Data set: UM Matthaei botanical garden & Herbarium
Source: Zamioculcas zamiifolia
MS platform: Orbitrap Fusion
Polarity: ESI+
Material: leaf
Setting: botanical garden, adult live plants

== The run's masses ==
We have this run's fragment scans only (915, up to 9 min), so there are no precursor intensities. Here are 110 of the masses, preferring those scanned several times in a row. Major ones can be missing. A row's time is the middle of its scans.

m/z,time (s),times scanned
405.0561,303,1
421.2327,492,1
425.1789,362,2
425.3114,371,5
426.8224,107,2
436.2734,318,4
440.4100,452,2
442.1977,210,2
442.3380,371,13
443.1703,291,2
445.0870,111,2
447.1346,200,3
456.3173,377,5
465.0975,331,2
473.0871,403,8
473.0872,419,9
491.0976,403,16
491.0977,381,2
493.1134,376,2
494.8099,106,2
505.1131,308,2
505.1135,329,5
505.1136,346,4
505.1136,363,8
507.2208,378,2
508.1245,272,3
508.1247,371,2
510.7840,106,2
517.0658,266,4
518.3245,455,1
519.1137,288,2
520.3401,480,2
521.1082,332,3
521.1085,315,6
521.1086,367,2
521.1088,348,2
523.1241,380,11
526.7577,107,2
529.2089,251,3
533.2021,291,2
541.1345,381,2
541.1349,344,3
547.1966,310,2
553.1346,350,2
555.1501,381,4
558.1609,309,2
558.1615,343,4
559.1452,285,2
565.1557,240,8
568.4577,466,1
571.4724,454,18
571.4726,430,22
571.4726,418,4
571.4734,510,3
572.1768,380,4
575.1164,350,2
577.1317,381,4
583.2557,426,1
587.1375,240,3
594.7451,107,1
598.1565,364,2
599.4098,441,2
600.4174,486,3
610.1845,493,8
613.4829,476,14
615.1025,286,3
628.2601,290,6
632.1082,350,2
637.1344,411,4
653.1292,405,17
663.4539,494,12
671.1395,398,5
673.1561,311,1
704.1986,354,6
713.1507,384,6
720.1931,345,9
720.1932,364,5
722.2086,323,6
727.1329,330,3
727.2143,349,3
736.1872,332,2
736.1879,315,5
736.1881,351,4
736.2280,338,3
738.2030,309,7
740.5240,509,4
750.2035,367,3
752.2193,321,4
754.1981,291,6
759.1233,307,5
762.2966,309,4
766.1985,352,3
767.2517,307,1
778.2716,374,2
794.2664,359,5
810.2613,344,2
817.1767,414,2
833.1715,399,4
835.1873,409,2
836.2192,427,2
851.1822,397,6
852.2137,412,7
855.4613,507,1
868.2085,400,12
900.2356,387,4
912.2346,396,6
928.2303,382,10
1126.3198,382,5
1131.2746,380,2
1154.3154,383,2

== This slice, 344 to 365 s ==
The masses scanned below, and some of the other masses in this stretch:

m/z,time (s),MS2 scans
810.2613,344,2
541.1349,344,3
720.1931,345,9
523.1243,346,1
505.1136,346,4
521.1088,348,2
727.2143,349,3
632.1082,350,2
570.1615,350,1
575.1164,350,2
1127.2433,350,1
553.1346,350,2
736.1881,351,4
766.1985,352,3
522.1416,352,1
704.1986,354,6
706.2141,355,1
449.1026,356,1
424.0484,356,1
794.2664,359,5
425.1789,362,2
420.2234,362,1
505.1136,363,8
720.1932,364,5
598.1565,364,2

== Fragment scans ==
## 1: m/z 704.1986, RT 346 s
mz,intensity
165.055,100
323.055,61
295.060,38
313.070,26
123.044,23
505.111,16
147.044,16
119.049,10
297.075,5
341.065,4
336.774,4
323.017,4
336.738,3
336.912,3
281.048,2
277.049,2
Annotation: C36H34NO14+; most likely C36H30O14 as [M+NH4]+. No structure assigned. Confidence 0.99.
Candidates for C36H30O14 [M+NH4]+, with the chance of each: O=C(C=Cc1ccc(O)c2c1C(C(=O)OC(Cc1ccc(O)cc1)C(=O)O)C(c1ccc(O)c(O)c1)O2)OC(Cc1ccc(O)cc1)C(=O)O: 0.43; other: 0.57

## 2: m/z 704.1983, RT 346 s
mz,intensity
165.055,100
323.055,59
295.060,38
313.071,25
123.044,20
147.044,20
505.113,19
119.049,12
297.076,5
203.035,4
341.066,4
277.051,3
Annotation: Assigned ions: 323.055 C18H11O6+, 295.060 C17H11O5+, 165.055 C9H9O3+. C36H34NO14+; most likely C36H30O14 as [M+NH4]+. No structure assigned. Confidence 0.99.
Candidates for C36H30O14 [M+NH4]+, with the chance of each: O=C(C=Cc1ccc(O)c2c1C(C(=O)OC(Cc1ccc(O)cc1)C(=O)O)C(c1ccc(O)c(O)c1)O2)OC(Cc1ccc(O)cc1)C(=O)O: 0.43; other: 0.57

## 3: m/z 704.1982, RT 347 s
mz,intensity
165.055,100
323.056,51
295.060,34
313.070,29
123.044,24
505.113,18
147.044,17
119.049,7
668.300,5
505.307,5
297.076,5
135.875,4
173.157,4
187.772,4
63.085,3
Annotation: C36H34NO14+; most likely C36H30O14 as [M+NH4]+. No structure assigned. Confidence 0.98. Class: 2-arylbenzofuran flavonoids.
Candidates for C36H30O14 [M+NH4]+, with the chance of each: O=C(C=Cc1ccc(O)c2c1C(C(=O)OC(Cc1ccc(O)cc1)C(=O)O)C(c1ccc(O)c(O)c1)O2)OC(Cc1ccc(O)cc1)C(=O)O: 0.43; other: 0.57

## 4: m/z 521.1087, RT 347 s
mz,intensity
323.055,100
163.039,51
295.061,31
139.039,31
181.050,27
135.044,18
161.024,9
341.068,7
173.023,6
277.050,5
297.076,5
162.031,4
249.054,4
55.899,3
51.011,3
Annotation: Fragment formulas: 323.055 C18H11O6+, 295.061 C17H11O5+, 181.050 C9H9O4+, 163.039 C9H7O3+, 139.039 C7H7O3+, 135.044 C8H7O2+. C27H21O11+; most likely C27H20O11 as [M+H]+. No structure assigned. Confidence 0.94.
Candidates for C27H22O12 [M+H-H2O]+, with the chance of each: Lithospermic acid, O=C(C=Cc1ccc(O)c2c1C(C(=O)O)C(c1ccc(O)c(O)c1)O2)OC(Cc1ccc(O)c(O)c1)C(=O)O: 0.09; O=C(O)C=Cc1ccc(O)c2c1C(C(=O)OC(Cc1ccc(O)c(O)c1)C(=O)O)C(c1ccc(O)c(O)c1)O2: 0.08; other: 0.83

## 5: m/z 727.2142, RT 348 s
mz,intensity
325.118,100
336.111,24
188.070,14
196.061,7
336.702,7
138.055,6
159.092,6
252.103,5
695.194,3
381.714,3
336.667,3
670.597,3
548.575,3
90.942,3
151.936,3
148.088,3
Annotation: Fragments with one fitting formula: 159.092 C10H11N2+, 138.055 C7H8NO2+. Formula candidates: C38H35N2O13+, score 0.14. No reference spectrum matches.

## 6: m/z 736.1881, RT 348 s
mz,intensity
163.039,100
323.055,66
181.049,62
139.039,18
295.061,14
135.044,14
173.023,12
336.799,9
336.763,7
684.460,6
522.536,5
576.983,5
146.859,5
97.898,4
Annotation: C36H34NO16+; most likely C36H30O16 as [M+NH4]+. No structure assigned. Confidence 0.96.
Candidates for C36H30O16 [M+NH4]+, with the chance of each: Salvianolic acid B, O=C(C=Cc1ccc(O)c2c1C(C(=O)OC(Cc1ccc(O)c(O)c1)C(=O)O)C(c1ccc(O)c(O)c1)O2)OC(Cc1ccc(O)c(O)c1)C(=O)O: 0.21; other: 0.79

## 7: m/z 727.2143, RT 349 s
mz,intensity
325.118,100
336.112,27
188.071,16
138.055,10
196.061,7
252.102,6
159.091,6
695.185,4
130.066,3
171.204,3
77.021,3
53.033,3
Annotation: Fragments with one fitting formula: 159.091 C10H11N2+, 138.055 C7H8NO2+. Formula candidates: C38H35N2O13+, score 0.11. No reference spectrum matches.

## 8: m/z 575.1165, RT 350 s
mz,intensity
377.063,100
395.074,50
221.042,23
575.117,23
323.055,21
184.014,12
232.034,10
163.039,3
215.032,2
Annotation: Assigned ions: 395.074 C19H16NaO8+, 377.063 C19H14NaO7+, 323.055 C18H11O6+, 221.042 C9H10NaO5+. C28H24NaO12+; most likely C28H24O12 as [M+Na]+. No structure assigned. Confidence 0.99.
Candidates for C28H24O12 [M+Na]+, with the chance of each: Schizotenuin F, COC(=O)C(=Cc1ccc(O)c(O)c1)Oc1ccc(C=CC(=O)OC(Cc2ccc(O)c(O)c2)C(=O)O)cc1O: 0.18; Monomethyl lithospermate, COC(=O)C1c2c(C=CC(=O)OC(Cc3ccc(O)c(O)c3)C(=O)O)ccc(O)c2OC1c1ccc(O)c(O)c1: 0.08; other: 0.74

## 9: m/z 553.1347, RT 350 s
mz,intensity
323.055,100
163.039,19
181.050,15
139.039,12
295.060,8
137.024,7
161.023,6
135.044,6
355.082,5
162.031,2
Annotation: Comes out with scan 8, and the two masses fit one molecule, C28H24O12, as [M+Na]+ there and [M+H]+ here. That would make the ion C28H25O12+.
Candidates for C28H24O12 [M+H]+, with the chance of each: Monomethyl lithospermate, COC(=O)C1c2c(C=CC(=O)OC(Cc3ccc(O)c(O)c3)C(=O)O)ccc(O)c2OC1c1ccc(O)c(O)c1: 0.18; Schizotenuin F, COC(=O)C(=Cc1ccc(O)c(O)c1)Oc1ccc(C=CC(=O)OC(Cc2ccc(O)c(O)c2)C(=O)O)cc1O: 0.17; other: 0.65

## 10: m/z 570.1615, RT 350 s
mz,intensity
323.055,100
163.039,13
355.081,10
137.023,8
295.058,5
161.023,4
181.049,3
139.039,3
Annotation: Appears at about the same time as scan 8, and the two masses fit one molecule, C28H24O12, as [M+Na]+ there and [M+NH4]+ here. That would make the ion C28H28NO12+.
Candidates for C28H24O12 [M+NH4]+, with the chance of each: Schizotenuin F, COC(=O)C(=Cc1ccc(O)c(O)c1)Oc1ccc(C=CC(=O)OC(Cc2ccc(O)c(O)c2)C(=O)O)cc1O: 0.29; Monomethyl lithospermate, COC(=O)C1c2c(C=CC(=O)OC(Cc3ccc(O)c(O)c3)C(=O)O)ccc(O)c2OC1c1ccc(O)c(O)c1: 0.17; COC(=O)C1Oc2c(C=CC(=O)OC(Cc3ccc(O)c(O)c3)C(=O)O)ccc(O)c2C1c1ccc(O)c(O)c1: 0.07; COC(=O)C(=Cc1ccc(O)c(O)c1)Oc1cc(C=CC(=O)OC(Cc2ccc(O)c(O)c2)C(=O)O)ccc1O: 0.07; COC(=O)C=Cc1ccc(O)c2c1C(C(=O)OC(Cc1ccc(O)c(O)c1)C(=O)O)C(c1ccc(O)c(O)c1)O2 (in silico): 0.04; other: 0.36

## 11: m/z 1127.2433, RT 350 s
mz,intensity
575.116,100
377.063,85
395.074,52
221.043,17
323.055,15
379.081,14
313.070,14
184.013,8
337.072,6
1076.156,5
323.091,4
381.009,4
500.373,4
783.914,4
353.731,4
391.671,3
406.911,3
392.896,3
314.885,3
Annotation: Comes out with scan 8, and together they fit one molecule, C28H24O12, as [M+Na]+ there and [2M+Na]+ here. That would make the ion C56H48NaO24+.

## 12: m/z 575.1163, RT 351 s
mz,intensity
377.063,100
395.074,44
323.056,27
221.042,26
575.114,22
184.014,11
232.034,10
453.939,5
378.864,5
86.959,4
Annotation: C28H24NaO12+; most likely C28H24O12 as [M+Na]+. No structure assigned. Confidence 0.99.
Candidates for C28H24O12 [M+Na]+, with the chance of each: Schizotenuin F, COC(=O)C(=Cc1ccc(O)c(O)c1)Oc1ccc(C=CC(=O)OC(Cc2ccc(O)c(O)c2)C(=O)O)cc1O: 0.18; Monomethyl lithospermate, COC(=O)C1c2c(C=CC(=O)OC(Cc3ccc(O)c(O)c3)C(=O)O)ccc(O)c2OC1c1ccc(O)c(O)c1: 0.08; other: 0.74

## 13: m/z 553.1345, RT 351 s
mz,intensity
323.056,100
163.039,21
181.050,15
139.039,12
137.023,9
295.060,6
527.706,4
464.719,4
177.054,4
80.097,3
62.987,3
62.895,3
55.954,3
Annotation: Elutes with scan 8, and the two masses fit one molecule, C28H24O12, as [M+Na]+ there and [M+H]+ here. That would make the ion C28H25O12+.
Candidates for C28H24O12 [M+H]+, with the chance of each: Monomethyl lithospermate, COC(=O)C1c2c(C=CC(=O)OC(Cc3ccc(O)c(O)c3)C(=O)O)ccc(O)c2OC1c1ccc(O)c(O)c1: 0.18; Schizotenuin F, COC(=O)C(=Cc1ccc(O)c(O)c1)Oc1ccc(C=CC(=O)OC(Cc2ccc(O)c(O)c2)C(=O)O)cc1O: 0.17; other: 0.65

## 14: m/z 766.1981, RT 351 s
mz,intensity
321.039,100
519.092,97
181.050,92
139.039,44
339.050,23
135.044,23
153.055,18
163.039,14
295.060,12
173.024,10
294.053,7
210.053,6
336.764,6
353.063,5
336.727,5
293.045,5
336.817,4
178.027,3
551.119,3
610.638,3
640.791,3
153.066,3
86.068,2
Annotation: Assigned ions: 519.092 C27H19O11+, 181.050 C9H9O4+. Tentative composition C37H36NO17+. Confidence 0.51.

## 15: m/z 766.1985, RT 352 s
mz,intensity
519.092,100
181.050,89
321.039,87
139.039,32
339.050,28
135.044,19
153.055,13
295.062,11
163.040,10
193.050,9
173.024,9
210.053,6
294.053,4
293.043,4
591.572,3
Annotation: Peaks explained: 519.092 C27H19O11+, 181.050 C9H9O4+. Tentative composition C37H36NO17+. Confidence 0.51.

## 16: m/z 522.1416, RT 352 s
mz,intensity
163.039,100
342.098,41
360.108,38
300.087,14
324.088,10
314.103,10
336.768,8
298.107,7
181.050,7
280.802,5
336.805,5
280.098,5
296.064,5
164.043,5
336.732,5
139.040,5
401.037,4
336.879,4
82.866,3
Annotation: Formula candidates: C27H24NO10+, score 0.15. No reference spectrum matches.

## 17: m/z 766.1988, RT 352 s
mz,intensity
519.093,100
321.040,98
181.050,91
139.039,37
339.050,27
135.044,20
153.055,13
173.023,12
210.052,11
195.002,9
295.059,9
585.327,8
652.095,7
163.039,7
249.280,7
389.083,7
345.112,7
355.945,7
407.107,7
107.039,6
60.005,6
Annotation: Assigned product ions: 519.093 C27H19O11+, 339.050 C18H11O7+, 181.050 C9H9O4+, 139.039 C7H7O3+. Tentative composition C37H36NO17+. Confidence 0.51.

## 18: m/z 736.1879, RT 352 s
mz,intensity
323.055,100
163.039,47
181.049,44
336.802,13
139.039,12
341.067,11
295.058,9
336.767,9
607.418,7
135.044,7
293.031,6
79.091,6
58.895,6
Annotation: C36H30O16, [M+NH4]+: Salvianolic acid B or an isomer (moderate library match). O=C(C=Cc1ccc(O)c2c1C(C(=O)OC(Cc1ccc(O)c(O)c1)C(=O)O)C(c1ccc(O)c(O)c1)O2)OC(Cc1ccc(O)c(O)c1)C(=O)O

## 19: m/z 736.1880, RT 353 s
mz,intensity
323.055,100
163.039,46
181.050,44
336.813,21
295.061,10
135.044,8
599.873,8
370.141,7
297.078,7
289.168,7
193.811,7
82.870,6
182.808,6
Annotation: C36H34NO16+; most likely C36H30O16 as [M+NH4]+. No structure assigned. Confidence 0.94.
Candidates for C36H30O16 [M+NH4]+, with the chance of each: Salvianolic acid B, O=C(C=Cc1ccc(O)c2c1C(C(=O)OC(Cc1ccc(O)c(O)c1)C(=O)O)C(c1ccc(O)c(O)c1)O2)OC(Cc1ccc(O)c(O)c1)C(=O)O: 0.21; other: 0.79

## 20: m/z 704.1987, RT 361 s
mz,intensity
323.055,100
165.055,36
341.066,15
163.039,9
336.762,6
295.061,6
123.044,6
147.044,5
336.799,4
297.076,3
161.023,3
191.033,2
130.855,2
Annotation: Fragment formulas: 341.066 C18H13O7+, 323.055 C18H11O6+, 165.055 C9H9O3+, 163.039 C9H7O3+. Tentatively O=C(C=Cc1ccc(O)c2c1C(C(=O)OC(Cc1ccc(O)cc1)C(=O)O)C(c1ccc(O)c(O)c1)O2)OC(Cc1ccc(O)cc1)C(=O)O or a related isomer (C36H30O14, [M+NH4]+). Confidence 0.52. Class: 2-arylbenzofuran flavonoids.
Candidates for C36H30O14 [M+NH4]+, with the chance of each: O=C(C=Cc1ccc(O)c2c1C(C(=O)OC(Cc1ccc(O)cc1)C(=O)O)C(c1ccc(O)c(O)c1)O2)OC(Cc1ccc(O)cc1)C(=O)O: 0.43; other: 0.57

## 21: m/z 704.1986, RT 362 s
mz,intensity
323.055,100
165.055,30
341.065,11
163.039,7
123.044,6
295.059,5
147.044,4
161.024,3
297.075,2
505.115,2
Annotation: Tentatively O=C(C=Cc1ccc(O)c2c1C(C(=O)OC(Cc1ccc(O)cc1)C(=O)O)C(c1ccc(O)c(O)c1)O2)OC(Cc1ccc(O)cc1)C(=O)O or a related isomer (C36H30O14, [M+NH4]+). Confidence 0.52. Class: 2-arylbenzofuran flavonoids.
Candidates for C36H30O14 [M+NH4]+, with the chance of each: O=C(C=Cc1ccc(O)c2c1C(C(=O)OC(Cc1ccc(O)cc1)C(=O)O)C(c1ccc(O)c(O)c1)O2)OC(Cc1ccc(O)cc1)C(=O)O: 0.43; other: 0.57

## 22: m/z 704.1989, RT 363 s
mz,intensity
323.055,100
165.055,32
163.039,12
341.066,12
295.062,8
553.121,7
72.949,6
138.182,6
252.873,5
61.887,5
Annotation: Peaks explained: 341.066 C18H13O7+, 323.055 C18H11O6+, 165.055 C9H9O3+, 163.039 C9H7O3+. Tentatively O=C(C=Cc1ccc(O)c2c1C(C(=O)OC(Cc1ccc(O)cc1)C(=O)O)C(c1ccc(O)c(O)c1)O2)OC(Cc1ccc(O)cc1)C(=O)O or a related isomer (C36H30O14, [M+NH4]+). Confidence 0.52.
Candidates for C36H30O14 [M+NH4]+, with the chance of each: O=C(C=Cc1ccc(O)c2c1C(C(=O)OC(Cc1ccc(O)cc1)C(=O)O)C(c1ccc(O)c(O)c1)O2)OC(Cc1ccc(O)cc1)C(=O)O: 0.43; other: 0.57

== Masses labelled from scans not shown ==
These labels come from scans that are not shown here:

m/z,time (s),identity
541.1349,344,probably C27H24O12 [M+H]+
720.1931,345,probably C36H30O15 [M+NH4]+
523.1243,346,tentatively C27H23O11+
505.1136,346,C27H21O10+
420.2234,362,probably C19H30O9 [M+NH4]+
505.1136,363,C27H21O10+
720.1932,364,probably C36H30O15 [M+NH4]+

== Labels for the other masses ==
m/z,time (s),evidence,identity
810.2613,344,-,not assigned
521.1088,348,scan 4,probably C27H20O11 [M+H]+
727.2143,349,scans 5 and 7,not assigned
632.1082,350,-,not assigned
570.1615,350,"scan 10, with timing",probably [M+NH4]+ of the molecule that gives 553.1346 (C28H24O12)
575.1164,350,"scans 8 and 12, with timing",probably [M+Na]+ of the molecule that gives 553.1346 (C28H24O12)
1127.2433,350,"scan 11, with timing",probably [2M+Na]+ of the molecule that gives 553.1346 (C28H24O12)
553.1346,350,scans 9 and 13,probably C28H24O12 [M+H]+
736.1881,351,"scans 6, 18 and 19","tentatively Salvianolic acid B or an isomer, C36H30O16 [M+NH4]+"
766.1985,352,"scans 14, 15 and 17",tentatively C37H36NO17+
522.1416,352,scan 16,not assigned
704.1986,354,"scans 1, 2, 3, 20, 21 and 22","tentatively O=C(C=Cc1ccc(O)c2c1C(C(=O)OC(Cc1ccc(O)cc1)C(=O)O)C(c1ccc(O)c(O)c1)O2)OC(Cc1ccc(O)cc1)C(=O)O or an isomer, C36H30O14 [M+NH4]+"
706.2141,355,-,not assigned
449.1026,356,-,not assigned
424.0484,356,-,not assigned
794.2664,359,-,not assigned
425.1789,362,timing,probably [M+Na]+ of the molecule that gives 420.2234 (C19H30O9)
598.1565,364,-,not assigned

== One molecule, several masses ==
- At 350 s, 4 masses probably come from one molecule, C28H24O12: 553.1346 [M+H]+, 575.1164 [M+Na]+, 570.1615 [M+NH4]+ and 1127.2433 [2M+Na]+.
- At 362 s, 2 masses probably come from one molecule, C19H30O9: 420.2234 [M+NH4]+ and 425.1789 [M+Na]+.